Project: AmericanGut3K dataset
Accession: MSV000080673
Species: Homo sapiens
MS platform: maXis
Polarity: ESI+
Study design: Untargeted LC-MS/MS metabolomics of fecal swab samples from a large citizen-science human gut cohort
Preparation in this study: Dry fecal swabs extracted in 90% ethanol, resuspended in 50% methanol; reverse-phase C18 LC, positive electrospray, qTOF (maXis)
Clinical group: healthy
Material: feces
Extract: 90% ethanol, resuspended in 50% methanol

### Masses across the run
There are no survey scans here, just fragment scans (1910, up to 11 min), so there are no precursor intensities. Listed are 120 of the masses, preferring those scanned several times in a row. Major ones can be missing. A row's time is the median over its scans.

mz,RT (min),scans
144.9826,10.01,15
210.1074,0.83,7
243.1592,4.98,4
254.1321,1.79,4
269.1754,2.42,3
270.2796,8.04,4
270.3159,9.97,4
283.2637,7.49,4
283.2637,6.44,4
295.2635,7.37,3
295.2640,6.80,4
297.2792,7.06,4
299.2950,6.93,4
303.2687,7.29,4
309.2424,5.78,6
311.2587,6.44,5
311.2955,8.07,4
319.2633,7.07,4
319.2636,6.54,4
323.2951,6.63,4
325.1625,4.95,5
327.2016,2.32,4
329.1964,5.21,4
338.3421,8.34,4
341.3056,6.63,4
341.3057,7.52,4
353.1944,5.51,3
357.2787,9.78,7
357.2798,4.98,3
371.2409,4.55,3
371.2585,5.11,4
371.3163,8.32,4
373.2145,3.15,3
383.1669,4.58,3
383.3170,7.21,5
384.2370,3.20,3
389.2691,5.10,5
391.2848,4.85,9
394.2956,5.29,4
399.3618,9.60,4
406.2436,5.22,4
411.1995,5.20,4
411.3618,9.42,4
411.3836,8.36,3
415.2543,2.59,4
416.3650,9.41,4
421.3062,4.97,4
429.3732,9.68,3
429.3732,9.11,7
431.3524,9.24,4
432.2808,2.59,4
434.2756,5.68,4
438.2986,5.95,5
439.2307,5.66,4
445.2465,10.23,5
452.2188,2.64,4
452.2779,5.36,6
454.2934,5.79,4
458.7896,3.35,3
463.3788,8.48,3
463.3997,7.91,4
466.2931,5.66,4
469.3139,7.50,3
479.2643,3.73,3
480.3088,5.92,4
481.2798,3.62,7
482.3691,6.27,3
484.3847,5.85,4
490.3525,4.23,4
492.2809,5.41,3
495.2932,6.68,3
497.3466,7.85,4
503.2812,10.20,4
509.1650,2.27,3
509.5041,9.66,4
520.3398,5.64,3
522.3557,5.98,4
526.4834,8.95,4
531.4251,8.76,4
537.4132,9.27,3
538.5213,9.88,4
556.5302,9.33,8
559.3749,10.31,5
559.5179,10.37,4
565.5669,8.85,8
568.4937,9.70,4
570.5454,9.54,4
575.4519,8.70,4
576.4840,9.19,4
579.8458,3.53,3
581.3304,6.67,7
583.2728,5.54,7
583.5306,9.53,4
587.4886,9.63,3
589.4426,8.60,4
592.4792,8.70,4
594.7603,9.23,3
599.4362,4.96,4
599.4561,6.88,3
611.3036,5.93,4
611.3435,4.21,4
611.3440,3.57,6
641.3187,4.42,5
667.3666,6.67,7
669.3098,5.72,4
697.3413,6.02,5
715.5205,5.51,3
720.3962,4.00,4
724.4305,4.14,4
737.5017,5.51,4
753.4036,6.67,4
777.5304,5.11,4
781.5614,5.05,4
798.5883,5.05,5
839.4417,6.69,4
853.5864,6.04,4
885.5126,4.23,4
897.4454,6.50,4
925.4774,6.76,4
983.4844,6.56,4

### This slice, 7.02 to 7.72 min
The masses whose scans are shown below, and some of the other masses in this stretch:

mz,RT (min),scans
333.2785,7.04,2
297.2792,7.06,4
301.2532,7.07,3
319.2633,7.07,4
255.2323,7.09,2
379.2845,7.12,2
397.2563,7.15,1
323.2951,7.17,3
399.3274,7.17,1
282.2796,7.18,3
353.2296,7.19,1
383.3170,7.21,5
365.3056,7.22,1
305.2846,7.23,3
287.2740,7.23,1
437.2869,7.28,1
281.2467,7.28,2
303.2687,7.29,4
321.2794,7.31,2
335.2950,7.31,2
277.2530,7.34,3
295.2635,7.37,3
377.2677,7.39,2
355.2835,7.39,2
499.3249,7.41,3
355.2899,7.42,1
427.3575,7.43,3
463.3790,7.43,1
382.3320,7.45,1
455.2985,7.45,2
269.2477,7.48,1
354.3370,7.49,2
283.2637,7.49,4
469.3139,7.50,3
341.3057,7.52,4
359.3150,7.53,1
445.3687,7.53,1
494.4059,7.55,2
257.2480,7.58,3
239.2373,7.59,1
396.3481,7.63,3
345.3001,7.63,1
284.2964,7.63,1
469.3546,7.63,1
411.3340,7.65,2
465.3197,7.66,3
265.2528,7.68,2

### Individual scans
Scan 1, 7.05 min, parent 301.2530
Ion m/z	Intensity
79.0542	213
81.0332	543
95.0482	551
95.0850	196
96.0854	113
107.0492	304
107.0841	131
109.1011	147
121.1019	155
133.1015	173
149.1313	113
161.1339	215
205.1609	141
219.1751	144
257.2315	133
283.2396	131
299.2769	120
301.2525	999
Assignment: Best ion formula, uncertain: C21H33O+.
Peak formulas, by exact mass:
301.2525 = C21H33O+ precursor
219.1751 = C15H23O+
133.1015 = C10H13+
121.1019 = C9H13+
109.1011 = C8H13+
107.0492 = C7H7O+
95.0850 = C7H11+
95.0482 = C6H7O+
81.0332 = C5H5O+
79.0542 = C6H7+

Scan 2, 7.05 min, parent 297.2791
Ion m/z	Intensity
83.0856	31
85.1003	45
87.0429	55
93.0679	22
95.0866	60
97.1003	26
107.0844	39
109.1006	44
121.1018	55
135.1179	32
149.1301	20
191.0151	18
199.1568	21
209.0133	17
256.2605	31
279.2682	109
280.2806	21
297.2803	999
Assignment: A weak lead: FA 19:1, C19H36O2, [M+H]+.

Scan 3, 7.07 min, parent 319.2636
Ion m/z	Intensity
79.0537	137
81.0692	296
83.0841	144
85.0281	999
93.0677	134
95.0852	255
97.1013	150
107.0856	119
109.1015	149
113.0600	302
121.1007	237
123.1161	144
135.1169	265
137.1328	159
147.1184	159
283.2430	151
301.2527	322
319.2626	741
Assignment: Composition C21H35O2+; not identified further.
Peak formulas, by exact mass:
319.2626 = C21H35O2+ precursor
301.2527 = C21H33O+
283.2430 = C21H31+
137.1328 = C10H17+
135.1169 = C10H15+
123.1161 = C9H15+
121.1007 = C9H13+
113.0600 = C6H9O2+
109.1015 = C8H13+
107.0856 = C8H11+
97.1013 = C7H13+
95.0852 = C7H11+
85.0281 = C4H5O2+
81.0692 = C6H9+
79.0537 = C6H7+

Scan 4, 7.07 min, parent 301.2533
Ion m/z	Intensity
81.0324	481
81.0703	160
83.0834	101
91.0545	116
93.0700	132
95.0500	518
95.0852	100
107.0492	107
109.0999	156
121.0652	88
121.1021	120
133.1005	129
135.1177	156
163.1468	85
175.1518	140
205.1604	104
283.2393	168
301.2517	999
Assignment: Composition C21H33O+; not identified further.
Structure candidates for C21H32O [M+H]+, most likely first:
2-[(1E,8Z,11Z)-heptadeca-1,8,11-trienyl]furan, CCCCCC=CCC=CCCCCCC=Cc1ccco1: 19%
none of these: 81%
Peak formulas, by exact mass:
301.2517 = C21H33O+ precursor
135.1177 = C10H15+
133.1005 = C10H13+
121.1021 = C9H13+
121.0652 = C8H9O+
107.0492 = C7H7O+
95.0852 = C7H11+
95.0500 = C6H7O+
93.0700 = C7H9+
91.0545 = C7H7+
81.0703 = C6H9+

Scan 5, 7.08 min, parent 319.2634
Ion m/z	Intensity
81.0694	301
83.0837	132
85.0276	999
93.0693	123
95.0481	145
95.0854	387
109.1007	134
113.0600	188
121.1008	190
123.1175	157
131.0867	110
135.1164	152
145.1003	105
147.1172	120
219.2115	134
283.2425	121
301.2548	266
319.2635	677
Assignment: Composition C21H35O2+; not identified further.
Peak formulas, by exact mass:
319.2635 = C21H35O2+ precursor
283.2425 = C21H31+
219.2115 = C16H27+
147.1172 = C11H15+
145.1003 = C11H13+
135.1164 = C10H15+
123.1175 = C9H15+
121.1008 = C9H13+
113.0600 = C6H9O2+
109.1007 = C8H13+
95.0854 = C7H11+
93.0693 = C7H9+
85.0276 = C4H5O2+
81.0694 = C6H9+

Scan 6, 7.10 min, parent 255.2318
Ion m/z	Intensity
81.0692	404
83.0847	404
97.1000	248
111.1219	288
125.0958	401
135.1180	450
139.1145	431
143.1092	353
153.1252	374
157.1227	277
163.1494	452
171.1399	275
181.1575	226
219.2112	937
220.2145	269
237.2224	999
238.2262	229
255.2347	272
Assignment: Composition C16H31O2+; not identified further. This scan alone may not settle the call.

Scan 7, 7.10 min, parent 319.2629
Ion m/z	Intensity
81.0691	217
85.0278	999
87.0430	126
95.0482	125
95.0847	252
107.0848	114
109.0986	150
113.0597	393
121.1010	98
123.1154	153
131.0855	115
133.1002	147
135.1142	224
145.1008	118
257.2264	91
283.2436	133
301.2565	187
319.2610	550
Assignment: By mass alone: 145.1008 C11H13+, 131.0855 C10H11+, 121.1010 C9H13+, 113.0597 C6H9O2+.

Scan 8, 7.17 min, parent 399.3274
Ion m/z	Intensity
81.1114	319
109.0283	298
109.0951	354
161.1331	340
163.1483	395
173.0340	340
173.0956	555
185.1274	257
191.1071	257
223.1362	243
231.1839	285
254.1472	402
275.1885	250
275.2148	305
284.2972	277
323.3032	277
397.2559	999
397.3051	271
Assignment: By mass alone: 163.1483 C12H19+, 161.1331 C12H17+, 109.0283 C6H5O2+.

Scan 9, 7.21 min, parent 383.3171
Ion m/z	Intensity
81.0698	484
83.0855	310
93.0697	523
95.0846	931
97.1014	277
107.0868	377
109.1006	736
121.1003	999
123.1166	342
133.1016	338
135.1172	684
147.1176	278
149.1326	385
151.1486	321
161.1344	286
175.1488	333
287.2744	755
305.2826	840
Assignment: Ion C23H43O4+, likely [M+H]+ of C23H42O4; structure open. Likely class: Fatty Acyls.
Structure candidates for C23H42O4 [M+H]+, most likely first:
2,4-dihydroxyhenicosa-12,15-dienyl acetate, CCCCCC=CCC=CCCCCCCCC(O)CC(O)COC(C)=O: 37%
none of these: 63%
Peak formulas, by exact mass:
287.2744 = C21H35+
175.1488 = C13H19+
151.1486 = C11H19+
149.1326 = C11H17+
147.1176 = C11H15+
135.1172 = C10H15+
133.1016 = C10H13+
123.1166 = C9H15+
121.1003 = C9H13+
109.1006 = C8H13+
97.1014 = C7H13+
95.0846 = C7H11+
93.0697 = C7H9+
83.0855 = C6H11+
81.0698 = C6H9+

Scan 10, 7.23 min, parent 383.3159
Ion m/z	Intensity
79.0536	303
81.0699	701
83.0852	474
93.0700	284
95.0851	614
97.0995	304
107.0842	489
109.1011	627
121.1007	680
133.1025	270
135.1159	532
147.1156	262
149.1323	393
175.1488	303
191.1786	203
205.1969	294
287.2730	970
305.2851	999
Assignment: Ion C23H43O4+, likely [M+H]+ of C23H42O4; structure open. Likely class: Fatty Acyls.
Structure candidates for C23H42O4 [M+H]+, most likely first:
2,4-dihydroxyhenicosa-12,15-dienyl acetate, CCCCCC=CCC=CCCCCCCCC(O)CC(O)COC(C)=O: 37%
none of these: 63%
Peak formulas, by exact mass:
305.2851 = C21H37O+
287.2730 = C21H35+
191.1786 = C14H23+
175.1488 = C13H19+
149.1323 = C11H17+
135.1159 = C10H15+
121.1007 = C9H13+
109.1011 = C8H13+
95.0851 = C7H11+
93.0700 = C7H9+
83.0852 = C6H11+
81.0699 = C6H9+
79.0536 = C6H7+

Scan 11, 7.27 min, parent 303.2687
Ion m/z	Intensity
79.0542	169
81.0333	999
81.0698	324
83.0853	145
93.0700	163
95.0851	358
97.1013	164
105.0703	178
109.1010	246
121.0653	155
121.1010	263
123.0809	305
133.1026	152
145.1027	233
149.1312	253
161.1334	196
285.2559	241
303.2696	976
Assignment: Composition C21H35O+; not identified further.
Structure candidates for C21H34O [M+H]+, most likely first:
2-[(8Z,11Z)-heptadeca-8,11-dienyl]furan, CCCCCC=CCC=CCCCCCCCc1ccco1: 11%
none of these: 89%
Peak formulas, by exact mass:
303.2696 = C21H35O+ precursor
161.1334 = C12H17+
123.0809 = C8H11O+
121.1010 = C9H13+
121.0653 = C8H9O+
109.1010 = C8H13+
105.0703 = C8H9+
97.1013 = C7H13+
95.0851 = C7H11+
93.0700 = C7H9+
83.0853 = C6H11+
81.0698 = C6H9+
81.0333 = C5H5O+
79.0542 = C6H7+

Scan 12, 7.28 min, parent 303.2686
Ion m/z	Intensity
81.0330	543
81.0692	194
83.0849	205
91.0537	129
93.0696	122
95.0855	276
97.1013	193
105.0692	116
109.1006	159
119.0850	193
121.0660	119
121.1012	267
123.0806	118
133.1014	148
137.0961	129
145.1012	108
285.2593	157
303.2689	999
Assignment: Composition C21H35O+; not identified further.
Structure candidates for C21H34O [M+H]+, most likely first:
2-[(8Z,11Z)-heptadeca-8,11-dienyl]furan, CCCCCC=CCC=CCCCCCCCc1ccco1: 11%
none of these: 89%
Peak formulas, by exact mass:
303.2689 = C21H35O+ precursor
145.1012 = C11H13+
137.0961 = C9H13O+
133.1014 = C10H13+
123.0806 = C8H11O+
121.1012 = C9H13+
119.0850 = C9H11+
109.1006 = C8H13+
105.0692 = C8H9+
97.1013 = C7H13+
95.0855 = C7H11+
93.0696 = C7H9+
91.0537 = C7H7+
83.0849 = C6H11+
81.0692 = C6H9+
81.0330 = C5H5O+

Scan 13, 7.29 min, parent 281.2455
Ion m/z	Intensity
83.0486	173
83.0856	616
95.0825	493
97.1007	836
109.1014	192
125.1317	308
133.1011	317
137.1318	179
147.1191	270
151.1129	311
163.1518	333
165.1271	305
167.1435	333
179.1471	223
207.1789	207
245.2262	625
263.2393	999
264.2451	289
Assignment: By mass alone: 165.1271 C11H17O+, 97.1007 C7H13+.

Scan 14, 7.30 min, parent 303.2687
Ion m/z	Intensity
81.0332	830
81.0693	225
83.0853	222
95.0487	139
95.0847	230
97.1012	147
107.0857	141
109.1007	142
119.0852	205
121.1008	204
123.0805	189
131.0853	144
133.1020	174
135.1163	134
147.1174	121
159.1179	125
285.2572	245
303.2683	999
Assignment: Composition C21H35O+; not identified further.
Structure candidates for C21H34O [M+H]+, most likely first:
2-[(8Z,11Z)-heptadeca-8,11-dienyl]furan, CCCCCC=CCC=CCCCCCCCc1ccco1: 11%
none of these: 89%
Peak formulas, by exact mass:
303.2683 = C21H35O+ precursor
285.2572 = C21H33+
159.1179 = C12H15+
147.1174 = C11H15+
135.1163 = C10H15+
133.1020 = C10H13+
131.0853 = C10H11+
123.0805 = C8H11O+
121.1008 = C9H13+
119.0852 = C9H11+
109.1007 = C8H13+
107.0857 = C8H11+
97.1012 = C7H13+
95.0847 = C7H11+
95.0487 = C6H7O+
83.0853 = C6H11+
81.0693 = C6H9+
81.0332 = C5H5O+

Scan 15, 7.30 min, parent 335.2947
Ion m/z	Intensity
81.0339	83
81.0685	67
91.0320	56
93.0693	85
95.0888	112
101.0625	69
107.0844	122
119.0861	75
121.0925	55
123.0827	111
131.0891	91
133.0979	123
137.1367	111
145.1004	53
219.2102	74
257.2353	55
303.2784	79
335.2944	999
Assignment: Best ion formula, uncertain: C22H39O2+.

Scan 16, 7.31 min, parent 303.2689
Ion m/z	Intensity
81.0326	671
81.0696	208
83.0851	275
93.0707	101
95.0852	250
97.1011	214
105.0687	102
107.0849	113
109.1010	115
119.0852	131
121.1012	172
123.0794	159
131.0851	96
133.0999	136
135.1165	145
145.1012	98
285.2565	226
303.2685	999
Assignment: Composition C21H35O+; not identified further.
Peak formulas, by exact mass:
303.2685 = C21H35O+ precursor
145.1012 = C11H13+
135.1165 = C10H15+
131.0851 = C10H11+
121.1012 = C9H13+
119.0852 = C9H11+
109.1010 = C8H13+
107.0849 = C8H11+
97.1011 = C7H13+
95.0852 = C7H11+
93.0707 = C7H9+
83.0851 = C6H11+
81.0696 = C6H9+
81.0326 = C5H5O+

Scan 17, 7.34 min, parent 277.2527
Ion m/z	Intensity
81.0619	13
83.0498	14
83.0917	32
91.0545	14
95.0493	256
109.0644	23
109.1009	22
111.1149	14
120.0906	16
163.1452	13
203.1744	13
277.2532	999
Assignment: Ion C19H33O+, likely [M+H]+ of C19H32O; structure open.
Structure candidates for C19H32O [M+H]+, most likely first:
3-tridecylphenol, CCCCCCCCCCCCCc1cccc(O)c1: 37%
2-[(E)-pentadec-1-enyl]furan, CCCCCCCCCCCCCC=Cc1ccco1: 10%
none of these: 53%
Peak formulas, by exact mass:
277.2532 = C19H33O+ precursor
109.1009 = C8H13+
109.0644 = C7H9O+
95.0493 = C6H7O+
91.0545 = C7H7+
83.0498 = C5H7O+

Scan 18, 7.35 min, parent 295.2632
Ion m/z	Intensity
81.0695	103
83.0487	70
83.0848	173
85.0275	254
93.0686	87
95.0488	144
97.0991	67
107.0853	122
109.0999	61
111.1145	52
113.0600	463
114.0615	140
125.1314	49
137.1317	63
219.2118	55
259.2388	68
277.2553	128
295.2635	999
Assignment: Composition C19H35O2+; not identified further.
Peak formulas, by exact mass:
295.2635 = C19H35O2+ precursor
219.2118 = C16H27+
137.1317 = C10H17+
113.0600 = C6H9O2+
107.0853 = C8H11+
95.0488 = C6H7O+
85.0275 = C4H5O2+
83.0848 = C6H11+
83.0487 = C5H7O+
81.0695 = C6H9+

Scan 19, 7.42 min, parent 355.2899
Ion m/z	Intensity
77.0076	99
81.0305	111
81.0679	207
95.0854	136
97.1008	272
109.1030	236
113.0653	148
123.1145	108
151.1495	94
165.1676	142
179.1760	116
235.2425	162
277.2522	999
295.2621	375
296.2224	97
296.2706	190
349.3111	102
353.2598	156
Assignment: By mass alone: 97.1008 C7H13+, 95.0854 C7H11+.

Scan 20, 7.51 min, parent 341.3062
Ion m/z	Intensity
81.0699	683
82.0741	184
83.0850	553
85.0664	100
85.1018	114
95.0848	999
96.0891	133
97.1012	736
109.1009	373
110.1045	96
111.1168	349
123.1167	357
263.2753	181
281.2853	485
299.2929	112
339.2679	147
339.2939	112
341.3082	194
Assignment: Composition C21H41O3+; not identified further.
Peak formulas, by exact mass:
341.3082 = C21H41O3+ precursor
123.1167 = C9H15+
111.1168 = C8H15+
109.1009 = C8H13+
97.1012 = C7H13+
95.0848 = C7H11+
85.1018 = C6H13+
83.0850 = C6H11+
81.0699 = C6H9+

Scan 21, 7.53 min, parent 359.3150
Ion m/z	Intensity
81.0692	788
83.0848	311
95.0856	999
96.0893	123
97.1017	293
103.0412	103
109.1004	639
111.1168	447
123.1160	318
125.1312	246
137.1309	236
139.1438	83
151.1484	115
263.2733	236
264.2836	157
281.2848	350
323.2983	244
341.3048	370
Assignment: Ion C21H43O4+, likely [M+H]+ of C21H42O4; structure open.
Structure candidates for C21H42O4 [M+H]+, most likely first:
CCCCCCCCCCCCCCCC(O)CC(O)COC(C)=O (in silico): 15%
none of these: 85%
Peak formulas, by exact mass:
341.3048 = C21H41O3+
281.2848 = C19H37O+
263.2733 = C19H35+
151.1484 = C11H19+
123.1160 = C9H15+
111.1168 = C8H15+
109.1004 = C8H13+
97.1017 = C7H13+
95.0856 = C7H11+
83.0848 = C6H11+
81.0692 = C6H9+

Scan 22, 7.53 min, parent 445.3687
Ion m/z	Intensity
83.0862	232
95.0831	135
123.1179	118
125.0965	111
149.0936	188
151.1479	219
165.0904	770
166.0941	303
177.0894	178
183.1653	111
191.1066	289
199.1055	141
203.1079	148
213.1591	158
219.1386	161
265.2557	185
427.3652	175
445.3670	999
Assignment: Best ion formula, uncertain: C29H49O3+.

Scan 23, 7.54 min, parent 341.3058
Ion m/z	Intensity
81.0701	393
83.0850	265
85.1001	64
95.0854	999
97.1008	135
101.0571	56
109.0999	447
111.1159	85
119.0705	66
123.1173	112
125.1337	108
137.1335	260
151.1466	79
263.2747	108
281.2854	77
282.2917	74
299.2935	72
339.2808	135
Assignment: Appears at about the same time as scan 21, and together they fit one molecule, C21H42O4, as [M+H]+ there and [M+H-H2O]+ here. So this ion is probably C21H41O3+.
Peak formulas, by exact mass:
299.2935 = C19H39O2+
137.1335 = C10H17+
123.1173 = C9H15+
119.0705 = C5H11O3+
97.1008 = C7H13+
95.0854 = C7H11+
83.0850 = C6H11+
81.0701 = C6H9+

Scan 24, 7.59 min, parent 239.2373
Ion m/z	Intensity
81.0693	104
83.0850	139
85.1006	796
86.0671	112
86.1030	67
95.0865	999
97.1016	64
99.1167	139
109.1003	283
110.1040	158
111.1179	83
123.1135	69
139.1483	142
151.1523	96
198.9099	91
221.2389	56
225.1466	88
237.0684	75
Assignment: Composition C16H31O+; not identified further. Another ion of the same compound would help confirm this.
Peak formulas, by exact mass:
139.1483 = C10H19+
109.1003 = C8H13+
99.1167 = C7H15+
97.1016 = C7H13+
95.0865 = C7H11+
85.1006 = C6H13+
83.0850 = C6H11+
81.0693 = C6H9+

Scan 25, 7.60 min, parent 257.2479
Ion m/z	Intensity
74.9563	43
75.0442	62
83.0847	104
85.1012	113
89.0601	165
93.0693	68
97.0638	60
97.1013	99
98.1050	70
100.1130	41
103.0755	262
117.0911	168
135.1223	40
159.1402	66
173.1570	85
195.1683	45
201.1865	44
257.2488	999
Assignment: Composition C16H33O2+; not identified further.
Structure candidates for C16H32O2 [M+H]+, most likely first:
Methyl pentadecanoate, CCCCCCCCCCCCCCC(=O)OC: 44%
Palmitic acid, CCCCCCCCCCCCCCCC(=O)O: 15%
Ethyl myristate, CCCCCCCCCCCCCC(=O)OCC: 5%
none of these: 36%
Peak formulas, by exact mass:
257.2488 = C16H33O2+ precursor
117.0911 = C6H13O2+
103.0755 = C5H11O2+
97.1013 = C7H13+
93.0693 = C7H9+
85.1012 = C6H13+
83.0847 = C6H11+
75.0442 = C3H7O2+

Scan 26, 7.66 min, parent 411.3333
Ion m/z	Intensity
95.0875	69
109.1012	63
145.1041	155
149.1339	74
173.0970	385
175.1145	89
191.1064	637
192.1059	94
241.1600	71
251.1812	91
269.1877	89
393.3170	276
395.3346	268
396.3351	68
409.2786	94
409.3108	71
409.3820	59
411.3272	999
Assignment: By mass alone: 109.1012 C8H13+.

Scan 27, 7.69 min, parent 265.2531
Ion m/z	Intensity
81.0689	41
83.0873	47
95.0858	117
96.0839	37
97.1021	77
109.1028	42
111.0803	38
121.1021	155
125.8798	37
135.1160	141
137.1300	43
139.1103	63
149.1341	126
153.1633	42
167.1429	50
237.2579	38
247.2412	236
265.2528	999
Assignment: Composition C18H33O+; not identified further.
Peak formulas, by exact mass:
265.2528 = C18H33O+ precursor
247.2412 = C18H31+
237.2579 = C17H33+
167.1429 = C11H19O+
153.1633 = C11H21+
135.1160 = C10H15+
121.1021 = C9H13+
111.0803 = C7H11O+
97.1021 = C7H13+
95.0858 = C7H11+

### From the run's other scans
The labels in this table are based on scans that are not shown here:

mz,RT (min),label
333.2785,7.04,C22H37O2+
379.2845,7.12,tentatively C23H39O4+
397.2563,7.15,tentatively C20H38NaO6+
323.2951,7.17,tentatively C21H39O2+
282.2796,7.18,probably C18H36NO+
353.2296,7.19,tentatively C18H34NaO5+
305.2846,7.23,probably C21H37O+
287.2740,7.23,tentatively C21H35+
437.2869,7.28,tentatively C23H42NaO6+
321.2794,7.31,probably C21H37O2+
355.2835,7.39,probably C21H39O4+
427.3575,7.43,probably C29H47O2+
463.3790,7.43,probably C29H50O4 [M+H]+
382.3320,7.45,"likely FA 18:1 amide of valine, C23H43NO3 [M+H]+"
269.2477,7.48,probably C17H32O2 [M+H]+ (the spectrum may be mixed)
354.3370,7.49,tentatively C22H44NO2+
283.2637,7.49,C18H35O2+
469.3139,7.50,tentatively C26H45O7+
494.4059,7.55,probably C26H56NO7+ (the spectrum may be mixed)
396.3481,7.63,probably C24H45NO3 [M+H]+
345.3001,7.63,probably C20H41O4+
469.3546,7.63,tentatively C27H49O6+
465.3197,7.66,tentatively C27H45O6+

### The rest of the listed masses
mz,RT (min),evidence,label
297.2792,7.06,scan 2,"tentatively FA 19:1, C19H36O2 [M+H]+"
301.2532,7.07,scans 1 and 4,tentatively C21H33O+
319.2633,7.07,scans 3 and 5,C21H35O2+
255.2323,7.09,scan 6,probably C16H31O2+
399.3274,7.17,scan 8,no label
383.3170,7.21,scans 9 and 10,probably C23H42O4 [M+H]+
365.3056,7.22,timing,probably [M+H-H2O]+ of the molecule that gives 383.3170 (C23H42O4)
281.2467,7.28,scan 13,no label
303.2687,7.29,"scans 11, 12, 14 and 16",C21H35O+
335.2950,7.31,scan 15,tentatively C22H39O2+
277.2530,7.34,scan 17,probably C19H32O [M+H]+
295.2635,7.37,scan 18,C19H35O2+
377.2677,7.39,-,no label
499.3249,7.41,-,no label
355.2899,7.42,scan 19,no label
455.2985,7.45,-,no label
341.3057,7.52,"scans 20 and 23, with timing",probably [M+H-H2O]+ of the molecule that gives 359.3150 (C21H42O4)
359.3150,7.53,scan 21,probably C21H42O4 [M+H]+
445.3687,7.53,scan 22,tentatively C29H49O3+
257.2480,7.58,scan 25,C16H33O2+
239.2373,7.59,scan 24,probably C16H31O+
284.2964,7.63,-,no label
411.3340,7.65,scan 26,no label
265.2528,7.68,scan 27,C18H33O+

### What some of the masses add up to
- At 7.21 min, 2 masses probably come from one molecule, C23H42O4: 383.3170 [M+H]+ and 365.3056 [M+H-H2O]+.
- At 7.53 min, 2 masses probably come from one molecule, C21H42O4: 359.3150 [M+H]+ and 341.3057 [M+H-H2O]+.